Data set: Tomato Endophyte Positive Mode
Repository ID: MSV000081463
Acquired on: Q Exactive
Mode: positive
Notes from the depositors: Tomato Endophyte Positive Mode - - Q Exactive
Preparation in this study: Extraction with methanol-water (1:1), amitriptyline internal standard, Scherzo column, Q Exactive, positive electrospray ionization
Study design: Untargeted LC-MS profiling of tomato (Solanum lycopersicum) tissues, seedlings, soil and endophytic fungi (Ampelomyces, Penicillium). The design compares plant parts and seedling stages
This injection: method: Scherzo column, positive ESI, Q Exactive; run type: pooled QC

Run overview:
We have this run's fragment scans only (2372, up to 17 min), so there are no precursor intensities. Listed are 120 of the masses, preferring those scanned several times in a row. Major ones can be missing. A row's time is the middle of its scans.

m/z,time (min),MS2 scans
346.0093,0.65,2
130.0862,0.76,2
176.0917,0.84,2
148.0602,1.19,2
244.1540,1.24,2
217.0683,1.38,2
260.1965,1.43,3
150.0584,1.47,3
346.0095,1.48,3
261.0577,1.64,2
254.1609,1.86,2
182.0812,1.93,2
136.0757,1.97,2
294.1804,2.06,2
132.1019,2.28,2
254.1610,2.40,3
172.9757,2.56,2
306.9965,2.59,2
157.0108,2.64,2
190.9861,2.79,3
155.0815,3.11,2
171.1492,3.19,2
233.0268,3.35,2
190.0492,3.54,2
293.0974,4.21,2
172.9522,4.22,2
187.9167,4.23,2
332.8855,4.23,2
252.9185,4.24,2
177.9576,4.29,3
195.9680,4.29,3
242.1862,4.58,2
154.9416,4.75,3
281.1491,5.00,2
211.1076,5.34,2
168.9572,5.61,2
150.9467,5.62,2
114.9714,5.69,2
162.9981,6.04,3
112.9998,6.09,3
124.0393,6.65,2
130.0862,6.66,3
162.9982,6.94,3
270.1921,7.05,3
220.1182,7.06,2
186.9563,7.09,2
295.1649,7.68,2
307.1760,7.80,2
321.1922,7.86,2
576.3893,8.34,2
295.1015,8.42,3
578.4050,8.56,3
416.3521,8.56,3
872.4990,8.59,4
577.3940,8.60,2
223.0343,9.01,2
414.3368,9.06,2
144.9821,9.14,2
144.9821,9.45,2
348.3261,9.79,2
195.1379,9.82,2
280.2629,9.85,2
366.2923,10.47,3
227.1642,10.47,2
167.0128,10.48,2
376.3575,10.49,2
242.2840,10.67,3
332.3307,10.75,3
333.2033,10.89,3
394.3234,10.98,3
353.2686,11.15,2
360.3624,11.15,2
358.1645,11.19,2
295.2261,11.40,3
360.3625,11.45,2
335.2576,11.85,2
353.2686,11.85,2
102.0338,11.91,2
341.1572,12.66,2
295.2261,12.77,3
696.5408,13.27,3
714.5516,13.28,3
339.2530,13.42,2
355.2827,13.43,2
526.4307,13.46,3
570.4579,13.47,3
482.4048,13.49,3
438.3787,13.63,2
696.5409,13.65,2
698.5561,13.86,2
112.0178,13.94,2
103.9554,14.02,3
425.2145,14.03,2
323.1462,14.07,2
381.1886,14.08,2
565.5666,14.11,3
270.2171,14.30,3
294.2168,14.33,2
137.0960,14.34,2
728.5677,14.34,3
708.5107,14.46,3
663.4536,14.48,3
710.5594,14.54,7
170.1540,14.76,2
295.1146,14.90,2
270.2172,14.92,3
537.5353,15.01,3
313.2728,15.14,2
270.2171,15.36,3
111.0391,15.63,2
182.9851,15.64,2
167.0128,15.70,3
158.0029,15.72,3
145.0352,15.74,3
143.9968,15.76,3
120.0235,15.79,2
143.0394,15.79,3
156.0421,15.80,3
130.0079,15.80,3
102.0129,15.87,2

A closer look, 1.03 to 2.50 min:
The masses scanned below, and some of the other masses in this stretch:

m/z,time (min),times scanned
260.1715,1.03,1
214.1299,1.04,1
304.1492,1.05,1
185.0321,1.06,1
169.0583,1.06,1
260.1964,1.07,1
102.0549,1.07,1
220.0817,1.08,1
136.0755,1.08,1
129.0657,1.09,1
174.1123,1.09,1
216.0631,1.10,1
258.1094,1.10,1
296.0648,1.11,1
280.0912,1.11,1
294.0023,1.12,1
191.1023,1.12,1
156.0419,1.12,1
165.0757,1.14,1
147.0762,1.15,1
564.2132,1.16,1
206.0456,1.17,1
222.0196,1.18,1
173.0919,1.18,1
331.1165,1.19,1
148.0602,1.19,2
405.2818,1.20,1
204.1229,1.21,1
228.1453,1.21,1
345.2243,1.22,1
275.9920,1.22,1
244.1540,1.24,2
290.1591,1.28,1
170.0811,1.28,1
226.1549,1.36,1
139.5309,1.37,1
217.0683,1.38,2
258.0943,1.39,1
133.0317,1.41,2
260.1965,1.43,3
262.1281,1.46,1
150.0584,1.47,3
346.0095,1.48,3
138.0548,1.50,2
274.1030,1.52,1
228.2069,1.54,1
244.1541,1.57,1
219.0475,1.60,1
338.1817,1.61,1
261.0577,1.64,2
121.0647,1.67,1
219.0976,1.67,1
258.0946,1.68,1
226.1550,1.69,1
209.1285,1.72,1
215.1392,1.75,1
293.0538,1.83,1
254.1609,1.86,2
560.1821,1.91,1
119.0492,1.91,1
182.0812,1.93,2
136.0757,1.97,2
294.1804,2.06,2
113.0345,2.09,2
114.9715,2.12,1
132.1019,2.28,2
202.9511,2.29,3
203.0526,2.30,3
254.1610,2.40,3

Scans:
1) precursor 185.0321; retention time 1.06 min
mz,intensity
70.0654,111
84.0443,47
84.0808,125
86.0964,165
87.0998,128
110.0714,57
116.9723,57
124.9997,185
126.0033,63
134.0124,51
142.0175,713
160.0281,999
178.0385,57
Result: Ion formula probably C5H10KN2O3+. Another ion of the same compound would help confirm this. Some main peaks are unassigned, so the spectrum may be mixed.

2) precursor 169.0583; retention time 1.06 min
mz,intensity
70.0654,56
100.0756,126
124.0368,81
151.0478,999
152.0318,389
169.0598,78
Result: Glutamine, NC(=O)CCC(N)C(=O)O; C5H10N2O3, [M+Na]+. No standard was run. Confidence 0.92. Likely class: Carboxylic acids and derivatives.
Peaks: 70.0654 = C4H8N+ (CH2NNaO3 lost) | 100.0756 = C5H10NO+ (NNaO2 lost) | 124.0368 = C4H7NNaO2+ (CH3NO lost) | 151.0478 = C5H8N2NaO2+ (H2O lost) | 152.0318 = C5H7NNaO3+ (NH3 lost) | 169.0598 = precursor
Possible structures for C5H10N2O3 [M+Na]+ (probability): 0.92 Glutamine, NC(=O)CCC(N)C(=O)O | 0.08 something else

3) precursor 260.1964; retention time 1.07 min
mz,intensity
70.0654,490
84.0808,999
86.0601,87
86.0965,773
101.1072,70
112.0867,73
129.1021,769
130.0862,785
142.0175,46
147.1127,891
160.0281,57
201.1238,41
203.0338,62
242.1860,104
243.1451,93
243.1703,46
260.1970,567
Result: Likely formula C12H25N3O3 ([M+H]+, ion C12H26N3O3+). Confidence 0.97. Likely class: Carboxylic acids and derivatives.
Peaks: 70.0654 = C4H8N+ | 84.0808 = C5H10N+ | 86.0601 = C4H8NO+ | 86.0965 = C5H12N+ | 101.1072 = C5H13N2+ | 112.0867 = C5H10N3+ | 129.1021 = C6H13N2O+ | 130.0862 = C6H12NO2+ | 147.1127 = C6H15N2O2+ | 201.1238 = C9H17N2O3+ (C3H9N lost) | 242.1860 = C12H24N3O2+ (H2O lost) | 243.1703 = C12H23N2O3+ (NH3 lost) | 260.1970 = precursor
Possible structures for C12H25N3O3 [M+H]+ (probability): 0.20 isoleucyl-lysine, CCC(C)C(N)C(=O)NC(CCCCN)C(=O)O | 0.12 leucyllysine, CC(C)CC(N)C(=O)NC(CCCCN)C(=O)O | 0.68 something else

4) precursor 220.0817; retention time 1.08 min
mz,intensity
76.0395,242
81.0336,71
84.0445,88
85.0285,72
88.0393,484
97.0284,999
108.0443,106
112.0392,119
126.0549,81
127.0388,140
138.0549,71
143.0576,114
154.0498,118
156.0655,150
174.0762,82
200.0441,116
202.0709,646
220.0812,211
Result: Ion formula C8H14NO6+; adduct and structure open. Confidence 1.00. Likely class: Carboxylic acids and derivatives.
Peaks: 76.0395 = C2H6NO2+ | 81.0336 = C5H5O+ | 84.0445 = C4H6NO+ | 85.0285 = C4H5O2+ | 88.0393 = C3H6NO2+ | 97.0284 = C5H5O2+ | 108.0443 = C6H6NO+ | 112.0392 = C5H6NO2+ | 126.0549 = C6H8NO2+ (C2H6O4 lost) | 127.0388 = C6H7O3+ (C2H7NO3 lost) | 138.0549 = C7H8NO2+ | 154.0498 = C7H8NO3+ | 156.0655 = C7H10NO3+ (CH2O2 + H2O lost) | 174.0762 = C7H12NO4+ (CH2O2 lost) | 202.0709 = C8H12NO5+ (H2O lost) | 220.0812 = precursor

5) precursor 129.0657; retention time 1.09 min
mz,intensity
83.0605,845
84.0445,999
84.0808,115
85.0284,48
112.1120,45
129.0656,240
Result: Ion formula C5H9N2O2+; adduct and structure open. Confidence 1.00. Likely class: Carboxylic acids and derivatives.
Peaks: 83.0605 = C4H7N2+ (CH2O2 lost) | 84.0445 = C4H6NO+ (CH3NO lost) | 85.0284 = C4H5O2+ (CH4N2 lost) | 129.0656 = precursor

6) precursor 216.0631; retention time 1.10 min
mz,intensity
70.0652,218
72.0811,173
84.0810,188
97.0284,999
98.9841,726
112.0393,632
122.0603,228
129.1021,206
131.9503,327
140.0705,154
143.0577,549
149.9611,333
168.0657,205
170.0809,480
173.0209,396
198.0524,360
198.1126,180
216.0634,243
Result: Likely glycerol-3-phosphoethanolamine, NCCOP(=O)(O)OCC(O)CO (C5H14NO6P, [M+H]+). A better scan would help confirm this. Confidence 0.85.
Peaks: 70.0652 = C4H8N+ | 72.0811 = C4H10N+ | 84.0810 = C5H10N+ | 97.0284 = C5H5O2+ | 98.9841 = H4O4P+ | 112.0393 = C5H6NO2+ | 173.0209 = C3H10O6P+ (C2H5N lost) | 198.0524 = C5H13NO5P+ (H2O lost) | 216.0634 = precursor
Possible structures for C5H14NO6P [M+H]+ (probability): 0.85 glycerol-3-phosphoethanolamine, NCCOP(=O)(O)OCC(O)CO | 0.15 something else

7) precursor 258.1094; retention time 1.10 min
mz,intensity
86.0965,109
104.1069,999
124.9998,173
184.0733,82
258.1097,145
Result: Small ions: 104.1069 C5H14NO+, 86.0965 C5H12N+. Ranked ion formulas (unconfirmed): C8H21NO6P+ 0.37; C10H21KNO4+ 0.24. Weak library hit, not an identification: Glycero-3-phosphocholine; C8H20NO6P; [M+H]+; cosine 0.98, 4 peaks.

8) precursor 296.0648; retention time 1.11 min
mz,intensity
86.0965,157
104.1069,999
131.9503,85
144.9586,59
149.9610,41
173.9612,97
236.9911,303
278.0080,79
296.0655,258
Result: Likely Glycero-3-phosphocholine, C[N+](C)(C)CCOP(=O)([O-])OCC(O)CO (C8H20NO6P, [M+K]+). Another ion of the same compound would help confirm this. Confidence 0.73.
Peaks: 86.0965 = C5H12N+ | 104.1069 = C5H14NO+ choline | 236.9911 = C5H11KO6P+ from *CCOP(=O)([O-])OCC(O)CO | 296.0655 = precursor

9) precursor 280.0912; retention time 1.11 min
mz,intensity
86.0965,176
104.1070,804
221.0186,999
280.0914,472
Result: Elutes with scan 8, and together they fit one molecule, C8H20NO6P, as [M+K]+ there and [M+Na]+ here. Glycero-3-phosphocholine, C[N+](C)(C)CCOP(=O)([O-])OCC(O)CO; C8H20NO6P, [M+Na]+. No standard was run. Confidence 0.98. Likely class: Glycerophospholipids.
Peaks: 86.0965 = C5H12N+ | 104.1070 = C5H14NO+ choline | 221.0186 = C5H11NaO6P+ from *CCOP(=O)([O-])OCC(O)CO | 280.0914 = precursor
Possible structures for C8H20NO6P [M+Na]+ (probability): 0.98 Glycero-3-phosphocholine, C[N+](C)(C)CCOP(=O)([O-])OCC(O)CO | 0.02 something else

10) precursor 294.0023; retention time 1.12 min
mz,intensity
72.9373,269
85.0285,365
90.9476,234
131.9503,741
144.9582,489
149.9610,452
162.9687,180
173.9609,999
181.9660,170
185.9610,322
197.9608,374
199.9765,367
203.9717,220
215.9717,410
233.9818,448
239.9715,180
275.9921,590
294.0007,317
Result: Likely inorganic or metal-containing ion. Confidence 0.80.

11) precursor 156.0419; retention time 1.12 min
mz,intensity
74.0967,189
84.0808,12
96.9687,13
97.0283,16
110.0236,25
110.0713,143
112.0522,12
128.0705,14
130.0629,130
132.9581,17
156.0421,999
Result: Ion formula probably C5H11KNO2+. Another ion of the same compound would help confirm this.

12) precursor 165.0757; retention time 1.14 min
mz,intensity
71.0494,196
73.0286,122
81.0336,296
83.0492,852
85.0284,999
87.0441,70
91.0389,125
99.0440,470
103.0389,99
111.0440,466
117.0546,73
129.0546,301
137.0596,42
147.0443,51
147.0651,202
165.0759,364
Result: Ion formula C6H13O5+; adduct and structure open. Confidence 1.00.
Peaks: 71.0494 = C4H7O+ (C2H6O4 lost) | 73.0286 = C3H5O2+ (C3H8O3 lost) | 81.0336 = C5H5O+ | 83.0492 = C5H7O+ | 85.0284 = C4H5O2+ | 87.0441 = C4H7O2+ (C2H6O3 lost) | 91.0389 = C3H7O3+ (C3H6O2 lost) | 99.0440 = C5H7O2+ | 103.0389 = C4H7O3+ (C2H6O2 lost) | 111.0440 = C6H7O2+ (3 H2O lost) | 117.0546 = C5H9O3+ (CH4O2 lost) | 129.0546 = C6H9O3+ (2 H2O lost) | 147.0651 = C6H11O4+ (H2O lost) | 165.0759 = precursor

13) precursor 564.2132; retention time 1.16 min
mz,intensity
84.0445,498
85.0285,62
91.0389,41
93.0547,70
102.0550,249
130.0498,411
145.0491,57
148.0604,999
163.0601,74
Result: Small ions: 130.0498 C5H8NO3+, 102.0550 C4H8NO2+, 93.0547 C3H9O3+, 85.0285 C4H5O2+, 84.0445 C4H6NO+. Formula: undetermined. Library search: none.

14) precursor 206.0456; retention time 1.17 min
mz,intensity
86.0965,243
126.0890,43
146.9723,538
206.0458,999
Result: Likely choline sulfate, C[N+](C)(C)CCOS(=O)(=O)[O-] (C5H13NO4S, [M+Na]+). Confidence 0.80. Likely class: Organic sulfuric acids and derivatives.
Peaks: 86.0965 = C5H12N+ | 126.0890 = C5H13NNaO+ from *OCC[N+](C)(C)C | 146.9723 = C2H4NaO4S+ (C3H9N lost) | 206.0458 = precursor
Possible structures for C5H13NO4S [M+Na]+ (probability): 0.80 choline sulfate, C[N+](C)(C)CCOS(=O)(=O)[O-] | 0.20 something else

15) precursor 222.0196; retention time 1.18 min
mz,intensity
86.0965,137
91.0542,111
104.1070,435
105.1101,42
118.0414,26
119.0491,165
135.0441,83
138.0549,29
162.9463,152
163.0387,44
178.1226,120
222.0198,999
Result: Comes out with scan 14, and together they fit one molecule, C5H13NO4S, as [M+Na]+ there and [M+K]+ here. So this ion is probably C5H13KNO4S+.

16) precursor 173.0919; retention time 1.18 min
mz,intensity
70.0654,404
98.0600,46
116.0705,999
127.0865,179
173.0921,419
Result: [M+H]+ of C7H12N2O3: Glycyl-L-proline, NCC(=O)N1CCCC1C(=O)O, or an isomer much like it. Confidence 0.94. Likely class: Carboxylic acids and derivatives.
Peaks: 70.0654 = C4H8N+ | 98.0600 = C5H8NO+ (C2H5NO2 lost) | 116.0705 = C5H10NO2+ (C2H3NO lost) | 127.0865 = C6H11N2O+ (CH2O2 lost) | 173.0921 = precursor

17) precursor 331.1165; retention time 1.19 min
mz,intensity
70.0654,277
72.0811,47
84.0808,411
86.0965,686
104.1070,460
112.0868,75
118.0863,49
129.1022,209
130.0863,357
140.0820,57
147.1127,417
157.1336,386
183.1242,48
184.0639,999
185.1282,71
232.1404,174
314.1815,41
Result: Small ions: 147.1127 C6H15N2O2+, 112.0868 C5H10N3+, 104.1070 C5H14NO+, 86.0965 C5H12N+, 84.0808 C5H10N+, 70.0654 C4H8N+. Formula: undetermined. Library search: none.

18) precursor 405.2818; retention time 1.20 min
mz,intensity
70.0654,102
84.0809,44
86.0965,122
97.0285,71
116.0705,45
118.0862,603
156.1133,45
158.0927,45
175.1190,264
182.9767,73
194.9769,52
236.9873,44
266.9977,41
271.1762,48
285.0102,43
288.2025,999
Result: Small ions: 118.0862 C5H12NO2+, 97.0285 C5H5O2+, 86.0965 C5H12N+, 70.0654 C4H8N+. Formula: undetermined. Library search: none.

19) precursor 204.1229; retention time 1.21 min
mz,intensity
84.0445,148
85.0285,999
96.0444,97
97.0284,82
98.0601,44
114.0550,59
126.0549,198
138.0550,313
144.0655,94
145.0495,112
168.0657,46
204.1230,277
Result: Tentatively Acetylcarnitine, CC(=O)OC(CC(=O)O)C[N+](C)(C)C or a related isomer (C9H18NO4, [M]+). Confidence 0.57. Likely class: Fatty Acyls.
Peaks: 84.0445 = C4H6NO+ | 85.0285 = C4H5O2+ | 96.0444 = C5H6NO+ | 97.0284 = C5H5O2+ | 98.0601 = C5H8NO+ | 114.0550 = C5H8NO2+ (C4H10O2 lost) | 126.0549 = C6H8NO2+ | 138.0550 = C7H8NO2+ | 144.0655 = C6H10NO3+ (C3H8O lost) | 145.0495 = C6H9O4+ (C3H9N lost) | 204.1230 = precursor

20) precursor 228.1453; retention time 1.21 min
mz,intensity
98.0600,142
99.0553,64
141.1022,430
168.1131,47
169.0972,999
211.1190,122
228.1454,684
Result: Ion formula C9H18N5O2+; adduct and structure open. Confidence 1.00. Likely class: Carboxylic acids and derivatives.
Peaks: 98.0600 = C5H8NO+ | 99.0553 = C4H7N2O+ | 141.1022 = C7H13N2O+ (C2H5N3O lost) | 168.1131 = C8H14N3O+ (CH4N2O lost) | 169.0972 = C8H13N2O2+ (CH5N3 lost) | 211.1190 = C9H15N4O2+ (NH3 lost) | 228.1454 = precursor

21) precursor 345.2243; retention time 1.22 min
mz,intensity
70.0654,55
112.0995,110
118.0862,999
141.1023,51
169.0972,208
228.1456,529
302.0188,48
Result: Likely formula C14H28N6O4 ([M+H]+, ion C14H29N6O4+). Confidence 0.83. Likely class: Polypeptides. A better scan would help confirm this.
Peaks: 70.0654 = C4H8N+ | 118.0862 = C5H12NO2+ | 141.1023 = C7H13N2O+ | 169.0972 = C8H13N2O2+ | 228.1456 = C9H18N5O2+

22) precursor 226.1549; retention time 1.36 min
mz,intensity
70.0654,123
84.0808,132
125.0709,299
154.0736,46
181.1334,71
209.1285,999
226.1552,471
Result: Likely formula C11H19N3O2 ([M+H]+, ion C11H20N3O2+). Confidence 0.83. Likely class: Carboxylic acids and derivatives.
Peaks: 70.0654 = C4H8N+ | 84.0808 = C5H10N+ | 125.0709 = C6H9N2O+ | 181.1334 = C10H17N2O+ (CH3NO lost) | 209.1285 = C11H17N2O2+ (NH3 lost) | 226.1552 = precursor

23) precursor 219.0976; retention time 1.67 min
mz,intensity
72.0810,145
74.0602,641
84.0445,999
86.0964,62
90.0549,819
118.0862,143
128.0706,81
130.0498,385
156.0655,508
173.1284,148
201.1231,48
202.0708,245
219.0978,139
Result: Tentative: Gamma-Glutamylalanine (C8H14N2O5, [M+H]+), CC(NC(=O)CCC(N)C(=O)O)C(=O)O, or a close isomer. Compound class: Organic acids and derivatives > Carboxylic acids and derivatives.
Peaks: 84.0445 = C4H6NO+ | 90.0549 = C3H8NO2+ | 128.0706 = C6H10NO2+ (C2H5NO3 lost) | 130.0498 = C5H8NO3+ (C3H7NO2 lost) | 156.0655 = C7H10NO3+ (CH5NO2 lost) | 202.0708 = C8H12NO5+ (NH3 lost) | 219.0978 = precursor

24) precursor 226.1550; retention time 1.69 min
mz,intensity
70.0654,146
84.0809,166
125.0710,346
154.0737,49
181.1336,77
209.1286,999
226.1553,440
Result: Likely formula C11H19N3O2 ([M+H]+, ion C11H20N3O2+). Confidence 0.83. Likely class: Carboxylic acids and derivatives.
Peaks: 70.0654 = C4H8N+ | 84.0809 = C5H10N+ | 125.0710 = C6H9N2O+ | 181.1336 = C10H17N2O+ (CH3NO lost) | 209.1286 = C11H17N2O2+ (NH3 lost) | 226.1553 = precursor

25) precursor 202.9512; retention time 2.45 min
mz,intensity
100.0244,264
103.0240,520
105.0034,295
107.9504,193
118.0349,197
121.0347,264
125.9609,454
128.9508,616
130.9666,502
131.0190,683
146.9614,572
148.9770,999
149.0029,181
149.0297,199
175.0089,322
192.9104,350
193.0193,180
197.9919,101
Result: Probably not a sample metabolite as such: iron adduct ion, FeC4H5NO5+. Confidence 0.91.

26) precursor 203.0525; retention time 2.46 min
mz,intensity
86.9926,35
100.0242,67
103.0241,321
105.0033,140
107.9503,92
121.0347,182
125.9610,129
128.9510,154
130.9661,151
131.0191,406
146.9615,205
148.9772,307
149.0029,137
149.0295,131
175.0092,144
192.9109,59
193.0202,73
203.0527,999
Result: Ion formula probably C6H12NaO6+. A better scan would help confirm this. Some main peaks are unassigned, so the spectrum may be mixed.

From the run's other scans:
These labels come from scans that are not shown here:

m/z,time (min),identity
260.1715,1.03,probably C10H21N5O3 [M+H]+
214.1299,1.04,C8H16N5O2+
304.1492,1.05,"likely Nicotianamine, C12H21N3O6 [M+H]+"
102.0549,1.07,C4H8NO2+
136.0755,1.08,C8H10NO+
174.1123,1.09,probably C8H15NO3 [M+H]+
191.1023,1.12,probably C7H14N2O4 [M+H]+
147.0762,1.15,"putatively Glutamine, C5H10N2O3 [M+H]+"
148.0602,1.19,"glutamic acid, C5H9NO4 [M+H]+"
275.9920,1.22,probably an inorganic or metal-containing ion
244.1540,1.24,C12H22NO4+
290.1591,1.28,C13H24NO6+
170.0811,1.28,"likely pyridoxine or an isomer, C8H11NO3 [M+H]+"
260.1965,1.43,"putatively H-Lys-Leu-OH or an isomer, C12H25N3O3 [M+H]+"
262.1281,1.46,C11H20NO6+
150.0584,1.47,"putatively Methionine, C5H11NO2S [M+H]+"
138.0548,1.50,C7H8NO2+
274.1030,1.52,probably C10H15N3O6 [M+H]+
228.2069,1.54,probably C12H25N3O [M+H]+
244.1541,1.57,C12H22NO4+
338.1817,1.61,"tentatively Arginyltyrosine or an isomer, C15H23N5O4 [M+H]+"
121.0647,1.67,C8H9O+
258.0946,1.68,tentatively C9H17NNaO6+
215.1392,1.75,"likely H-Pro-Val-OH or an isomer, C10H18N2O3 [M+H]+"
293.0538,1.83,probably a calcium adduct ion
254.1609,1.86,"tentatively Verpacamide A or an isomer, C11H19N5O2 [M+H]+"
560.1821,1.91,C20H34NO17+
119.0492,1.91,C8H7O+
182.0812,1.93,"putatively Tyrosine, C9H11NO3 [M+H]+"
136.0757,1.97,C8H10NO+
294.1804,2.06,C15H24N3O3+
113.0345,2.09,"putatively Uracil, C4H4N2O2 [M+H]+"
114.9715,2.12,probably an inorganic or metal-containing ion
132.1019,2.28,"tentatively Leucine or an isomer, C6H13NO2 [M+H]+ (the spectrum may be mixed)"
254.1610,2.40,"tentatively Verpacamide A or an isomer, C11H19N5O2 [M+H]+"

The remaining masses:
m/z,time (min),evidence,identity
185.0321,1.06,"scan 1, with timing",probably [M+K]+ of the molecule that gives 169.0583 (Glutamine)
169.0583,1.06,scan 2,"Glutamine, C5H10N2O3 [M+Na]+"
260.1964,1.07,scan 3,probably C12H25N3O3 [M+H]+
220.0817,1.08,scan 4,C8H14NO6+
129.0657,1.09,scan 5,C5H9N2O2+
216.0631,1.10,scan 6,"likely glycerol-3-phosphoethanolamine, C5H14NO6P [M+H]+"
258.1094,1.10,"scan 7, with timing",probably [M+H]+ of the molecule that gives 280.0912 (Glycero-3-phosphocholine)
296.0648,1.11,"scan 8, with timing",probably [M+K]+ of the molecule that gives 280.0912 (Glycero-3-phosphocholine)
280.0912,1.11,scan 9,"Glycero-3-phosphocholine, C8H20NO6P [M+Na]+"
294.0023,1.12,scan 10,probably an inorganic or metal-containing ion
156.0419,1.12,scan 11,tentatively C5H11KNO2+
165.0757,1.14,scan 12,C6H13O5+
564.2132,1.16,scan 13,unknown
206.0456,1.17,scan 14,"likely choline sulfate, C5H13NO4S [M+Na]+"
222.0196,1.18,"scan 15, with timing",probably [M+K]+ of the molecule that gives 206.0456 (likely choline sulfate)
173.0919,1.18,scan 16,"Glycyl-L-proline or an isomer, C7H12N2O3 [M+H]+"
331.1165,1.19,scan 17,unknown
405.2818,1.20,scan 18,unknown
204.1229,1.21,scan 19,"tentatively Acetylcarnitine or an isomer, C9H18NO4 [M]+"
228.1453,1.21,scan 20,C9H18N5O2+
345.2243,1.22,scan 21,probably C14H28N6O4 [M+H]+
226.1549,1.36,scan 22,probably C11H19N3O2 [M+H]+
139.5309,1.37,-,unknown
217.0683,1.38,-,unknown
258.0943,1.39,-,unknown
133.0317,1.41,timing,probably [M+H-NH3]+ of the molecule that gives 150.0584 (putatively Methionine)
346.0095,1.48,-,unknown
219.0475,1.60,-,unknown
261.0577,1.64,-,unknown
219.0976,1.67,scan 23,"tentatively Gamma-Glutamylalanine or an isomer, C8H14N2O5 [M+H]+"
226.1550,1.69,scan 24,probably C11H19N3O2 [M+H]+
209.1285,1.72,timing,probably [M+H-NH3]+ of the molecule that gives 226.1550 (C11H19N3O2)
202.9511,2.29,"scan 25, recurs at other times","probably an iron adduct ion (perhaps background, or a peak's tail)"
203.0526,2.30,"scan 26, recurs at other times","tentatively C6H12NaO6+ (the spectrum may be mixed) (perhaps background, or a peak's tail)"

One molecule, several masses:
- At 1.06 min, 2 masses probably come from one molecule, Glutamine (C5H10N2O3): 169.0583 [M+Na]+ and 185.0321 [M+K]+.
- At 1.11 min, 3 masses probably come from one molecule, Glycero-3-phosphocholine (C8H20NO6P): 280.0912 [M+Na]+, 258.1094 [M+H]+ and 296.0648 [M+K]+.
- At 1.17 min, 2 masses probably come from one molecule, likely choline sulfate (C5H13NO4S): 206.0456 [M+Na]+ and 222.0196 [M+K]+.
- At 1.47 min, 2 masses probably come from one molecule, putatively Methionine (C5H11NO2S): 150.0584 [M+H]+ and 133.0317 [M+H-NH3]+.
- At 1.69 min, 2 masses probably come from one molecule, C11H19N3O2: 226.1550 [M+H]+ and 209.1285 [M+H-NH3]+.